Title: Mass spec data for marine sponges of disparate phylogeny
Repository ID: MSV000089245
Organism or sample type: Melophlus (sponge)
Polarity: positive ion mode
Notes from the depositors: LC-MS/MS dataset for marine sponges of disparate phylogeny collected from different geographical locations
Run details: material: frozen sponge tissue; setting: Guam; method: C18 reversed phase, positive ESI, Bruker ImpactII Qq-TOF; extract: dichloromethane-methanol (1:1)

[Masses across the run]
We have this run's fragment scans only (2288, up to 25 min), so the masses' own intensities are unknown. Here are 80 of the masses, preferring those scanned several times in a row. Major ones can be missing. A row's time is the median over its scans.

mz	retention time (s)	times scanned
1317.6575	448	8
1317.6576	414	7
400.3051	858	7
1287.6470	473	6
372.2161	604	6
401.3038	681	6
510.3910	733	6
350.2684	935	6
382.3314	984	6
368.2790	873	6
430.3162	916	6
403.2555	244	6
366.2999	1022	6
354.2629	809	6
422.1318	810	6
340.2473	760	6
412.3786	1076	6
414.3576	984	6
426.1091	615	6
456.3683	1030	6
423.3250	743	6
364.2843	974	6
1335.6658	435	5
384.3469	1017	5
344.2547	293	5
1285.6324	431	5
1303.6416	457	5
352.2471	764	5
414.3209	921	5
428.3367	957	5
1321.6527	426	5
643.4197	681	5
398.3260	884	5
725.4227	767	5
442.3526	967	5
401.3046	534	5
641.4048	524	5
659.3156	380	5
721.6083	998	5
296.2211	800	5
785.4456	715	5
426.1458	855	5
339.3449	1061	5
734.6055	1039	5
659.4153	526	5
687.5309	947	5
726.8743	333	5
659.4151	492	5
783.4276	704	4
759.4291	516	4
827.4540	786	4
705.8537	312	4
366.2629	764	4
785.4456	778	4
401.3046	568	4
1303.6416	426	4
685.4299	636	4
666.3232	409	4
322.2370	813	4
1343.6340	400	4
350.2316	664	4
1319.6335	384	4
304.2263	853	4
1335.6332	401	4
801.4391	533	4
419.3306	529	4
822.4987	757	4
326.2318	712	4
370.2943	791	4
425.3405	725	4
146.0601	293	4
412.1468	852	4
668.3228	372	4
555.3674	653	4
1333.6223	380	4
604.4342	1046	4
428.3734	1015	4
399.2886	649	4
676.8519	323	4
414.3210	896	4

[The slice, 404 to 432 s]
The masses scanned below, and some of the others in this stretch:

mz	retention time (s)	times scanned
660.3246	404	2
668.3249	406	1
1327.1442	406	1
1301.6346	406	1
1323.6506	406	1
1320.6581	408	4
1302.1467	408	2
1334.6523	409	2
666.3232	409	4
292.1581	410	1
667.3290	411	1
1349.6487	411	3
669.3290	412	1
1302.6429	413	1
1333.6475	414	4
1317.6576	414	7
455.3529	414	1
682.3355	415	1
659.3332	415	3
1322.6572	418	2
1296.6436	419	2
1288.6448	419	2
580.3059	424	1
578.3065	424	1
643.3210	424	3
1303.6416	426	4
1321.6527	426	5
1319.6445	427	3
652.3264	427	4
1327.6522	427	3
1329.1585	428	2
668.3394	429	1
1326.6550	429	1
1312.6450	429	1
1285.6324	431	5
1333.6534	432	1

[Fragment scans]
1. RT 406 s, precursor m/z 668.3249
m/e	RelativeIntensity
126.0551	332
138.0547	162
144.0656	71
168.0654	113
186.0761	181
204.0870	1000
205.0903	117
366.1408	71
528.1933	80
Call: Low-mass fragments fit 144.0656 C6H10NO3+, 126.0551 C6H8NO2+.

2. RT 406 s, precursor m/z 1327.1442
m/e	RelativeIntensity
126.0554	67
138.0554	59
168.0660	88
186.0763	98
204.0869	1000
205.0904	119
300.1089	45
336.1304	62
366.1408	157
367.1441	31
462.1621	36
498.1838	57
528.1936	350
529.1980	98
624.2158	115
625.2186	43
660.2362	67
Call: Low-mass fragments fit 168.0660 C8H10NO3+, 138.0554 C7H8NO2+, 126.0554 C6H8NO2+.

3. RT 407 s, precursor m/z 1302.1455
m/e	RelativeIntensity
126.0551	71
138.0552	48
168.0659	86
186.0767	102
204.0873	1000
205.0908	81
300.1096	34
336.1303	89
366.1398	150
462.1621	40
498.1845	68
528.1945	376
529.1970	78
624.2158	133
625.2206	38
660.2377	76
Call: Low-mass fragments fit 168.0659 C8H10NO3+, 126.0551 C6H8NO2+.

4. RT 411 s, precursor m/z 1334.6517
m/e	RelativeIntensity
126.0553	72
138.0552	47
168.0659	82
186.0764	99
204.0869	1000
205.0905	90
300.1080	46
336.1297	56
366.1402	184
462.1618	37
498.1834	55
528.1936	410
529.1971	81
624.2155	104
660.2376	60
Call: The ion is C62H100N3O28+. This ion alone may not settle the call. Confidence 0.94.
Fragment ions: 126.0553 = C6H8NO2+ | 138.0552 = C7H8NO2+ | 168.0659 = C8H10NO3+ | 186.0764 = C8H12NO4+ | 204.0869 = C8H14NO5+ | 300.1080 = C13H18NO7+ | 336.1297 = C13H22NO9+ | 366.1402 = C14H24NO10+

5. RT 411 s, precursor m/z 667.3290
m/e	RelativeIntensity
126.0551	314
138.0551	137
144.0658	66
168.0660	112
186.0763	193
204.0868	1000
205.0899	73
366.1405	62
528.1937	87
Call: Low-mass fragments fit 168.0660 C8H10NO3+, 144.0658 C6H10NO3+, 138.0551 C7H8NO2+, 126.0551 C6H8NO2+.

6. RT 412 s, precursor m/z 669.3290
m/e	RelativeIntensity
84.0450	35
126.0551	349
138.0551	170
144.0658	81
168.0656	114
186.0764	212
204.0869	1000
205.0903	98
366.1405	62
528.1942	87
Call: Low-mass fragments fit 168.0656 C8H10NO3+, 144.0658 C6H10NO3+, 138.0551 C7H8NO2+, 126.0551 C6H8NO2+.

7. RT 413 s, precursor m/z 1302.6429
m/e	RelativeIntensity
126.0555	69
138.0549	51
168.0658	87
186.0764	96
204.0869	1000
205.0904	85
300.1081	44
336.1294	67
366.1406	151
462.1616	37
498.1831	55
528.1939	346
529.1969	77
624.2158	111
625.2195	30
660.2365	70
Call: Low-mass fragments fit 168.0658 C8H10NO3+, 126.0555 C6H8NO2+.

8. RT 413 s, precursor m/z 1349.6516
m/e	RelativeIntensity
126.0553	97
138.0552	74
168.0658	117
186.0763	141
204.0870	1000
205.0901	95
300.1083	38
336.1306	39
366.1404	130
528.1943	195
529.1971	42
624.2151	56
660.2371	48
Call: Low-mass fragments fit 168.0658 C8H10NO3+, 138.0552 C7H8NO2+, 126.0553 C6H8NO2+.

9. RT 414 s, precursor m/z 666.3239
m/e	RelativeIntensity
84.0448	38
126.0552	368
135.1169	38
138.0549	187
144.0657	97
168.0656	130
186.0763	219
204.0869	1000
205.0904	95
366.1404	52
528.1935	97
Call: Low-mass fragments fit 144.0657 C6H10NO3+, 126.0552 C6H8NO2+.

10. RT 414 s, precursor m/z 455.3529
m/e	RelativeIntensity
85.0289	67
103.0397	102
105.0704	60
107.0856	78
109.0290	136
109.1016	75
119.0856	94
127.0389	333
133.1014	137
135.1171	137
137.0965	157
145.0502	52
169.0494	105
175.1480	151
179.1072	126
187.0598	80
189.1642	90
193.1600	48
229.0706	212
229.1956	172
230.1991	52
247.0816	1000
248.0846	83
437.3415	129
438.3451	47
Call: Ion formula probably C30H47O3+. A better scan would help confirm this. Confidence 0.85.
Fragment ions: 85.0289 = C4H5O2+ | 103.0397 = C4H7O3+ | 105.0704 = C8H9+ | 107.0856 = C8H11+ | 109.0290 = C6H5O2+ | 109.1016 = C8H13+ | 119.0856 = C9H11+ | 127.0389 = C6H7O3+ | 133.1014 = C10H13+ | 135.1171 = C10H15+ | 137.0965 = C9H13O+ | 175.1480 = C13H19+ | 179.1072 = C11H15O2+ | 189.1642 = C14H21+ | 229.1956 = C17H25+ | 437.3415 = C30H45O2+ (loss of H2O)

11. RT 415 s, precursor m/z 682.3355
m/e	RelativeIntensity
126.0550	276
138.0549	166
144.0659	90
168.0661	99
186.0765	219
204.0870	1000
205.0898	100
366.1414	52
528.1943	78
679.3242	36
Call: Low-mass fragments fit 168.0661 C8H10NO3+, 144.0659 C6H10NO3+, 126.0550 C6H8NO2+.

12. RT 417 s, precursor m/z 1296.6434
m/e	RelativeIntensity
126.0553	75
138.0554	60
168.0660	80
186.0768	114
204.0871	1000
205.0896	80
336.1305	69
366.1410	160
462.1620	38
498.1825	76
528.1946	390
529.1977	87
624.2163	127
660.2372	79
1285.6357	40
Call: Low-mass fragments fit 168.0660 C8H10NO3+, 138.0554 C7H8NO2+, 126.0553 C6H8NO2+.

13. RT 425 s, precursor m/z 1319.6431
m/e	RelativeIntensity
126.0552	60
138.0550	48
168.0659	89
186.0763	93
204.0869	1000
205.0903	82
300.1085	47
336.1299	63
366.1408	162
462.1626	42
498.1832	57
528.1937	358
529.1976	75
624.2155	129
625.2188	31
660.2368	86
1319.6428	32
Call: The ion is C62H99N2O28+. Confidence 0.99. Likely class: Steroids and steroid derivatives.
Fragment ions: 126.0552 = C6H8NO2+ | 138.0550 = C7H8NO2+ | 168.0659 = C8H10NO3+ | 186.0763 = C8H12NO4+ | 204.0869 = C8H14NO5+ | 300.1085 = C13H18NO7+ | 336.1299 = C13H22NO9+ | 366.1408 = C14H24NO10+ | 1319.6428 = C62H99N2O28+ precursor

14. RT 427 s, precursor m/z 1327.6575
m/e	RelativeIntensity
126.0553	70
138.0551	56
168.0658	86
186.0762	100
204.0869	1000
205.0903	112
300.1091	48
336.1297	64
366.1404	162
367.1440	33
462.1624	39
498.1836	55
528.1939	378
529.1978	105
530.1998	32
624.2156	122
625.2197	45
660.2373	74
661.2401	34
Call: Low-mass fragments fit 168.0658 C8H10NO3+, 138.0551 C7H8NO2+, 126.0553 C6H8NO2+.

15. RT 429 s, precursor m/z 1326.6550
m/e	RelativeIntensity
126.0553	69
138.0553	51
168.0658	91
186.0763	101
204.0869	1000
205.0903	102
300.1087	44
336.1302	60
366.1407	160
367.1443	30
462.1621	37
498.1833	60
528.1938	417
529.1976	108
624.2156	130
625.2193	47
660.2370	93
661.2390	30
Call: The ion is C64H100N3O26+. This ion alone may not settle the call. Confidence 0.97.
Fragment ions: 126.0553 = C6H8NO2+ | 138.0553 = C7H8NO2+ | 168.0658 = C8H10NO3+ | 186.0763 = C8H12NO4+ | 204.0869 = C8H14NO5+ | 300.1087 = C13H18NO7+ | 336.1302 = C13H22NO9+ | 366.1407 = C14H24NO10+

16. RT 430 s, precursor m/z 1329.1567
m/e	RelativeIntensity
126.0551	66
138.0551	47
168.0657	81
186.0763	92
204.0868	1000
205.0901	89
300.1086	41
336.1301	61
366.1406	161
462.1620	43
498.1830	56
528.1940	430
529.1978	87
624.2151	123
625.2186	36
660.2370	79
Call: Low-mass fragments fit 168.0657 C8H10NO3+, 126.0551 C6H8NO2+.

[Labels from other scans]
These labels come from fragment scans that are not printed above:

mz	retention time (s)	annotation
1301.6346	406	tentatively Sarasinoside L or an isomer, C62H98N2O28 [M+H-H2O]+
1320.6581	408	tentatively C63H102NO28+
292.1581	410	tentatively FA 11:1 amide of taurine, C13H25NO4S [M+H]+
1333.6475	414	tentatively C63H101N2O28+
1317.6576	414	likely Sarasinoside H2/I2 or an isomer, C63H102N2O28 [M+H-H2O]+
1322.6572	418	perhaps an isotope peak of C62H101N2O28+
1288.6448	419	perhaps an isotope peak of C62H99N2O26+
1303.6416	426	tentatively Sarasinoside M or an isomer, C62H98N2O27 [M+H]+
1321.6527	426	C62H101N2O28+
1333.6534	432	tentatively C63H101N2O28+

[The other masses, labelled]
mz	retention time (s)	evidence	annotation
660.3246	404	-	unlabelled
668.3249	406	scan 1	unlabelled
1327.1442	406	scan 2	unlabelled
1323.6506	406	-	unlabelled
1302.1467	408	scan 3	unlabelled
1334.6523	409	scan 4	probably C62H100N3O28+
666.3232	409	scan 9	unlabelled
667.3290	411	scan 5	unlabelled
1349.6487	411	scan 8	unlabelled
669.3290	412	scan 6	unlabelled
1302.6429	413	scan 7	unlabelled
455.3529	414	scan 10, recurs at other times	tentatively C30H47O3+ (perhaps background, or a peak's tail)
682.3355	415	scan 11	unlabelled
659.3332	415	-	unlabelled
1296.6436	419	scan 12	unlabelled
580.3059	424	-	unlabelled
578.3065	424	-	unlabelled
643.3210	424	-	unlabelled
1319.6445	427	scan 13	C62H99N2O28+
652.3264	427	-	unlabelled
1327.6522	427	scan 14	unlabelled
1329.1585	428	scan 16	unlabelled
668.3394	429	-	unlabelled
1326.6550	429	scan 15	probably C64H100N3O26+
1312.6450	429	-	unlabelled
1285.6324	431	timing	probably [M+H-H2O]+ of the molecule that gives 1303.6416 (tentatively Sarasinoside M or an isomer)

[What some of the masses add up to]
- At 426 s, 2 masses probably come from one molecule, tentatively Sarasinoside M or an isomer (C62H98N2O27): 1303.6416 [M+H]+ and 1285.6324 [M+H-H2O]+.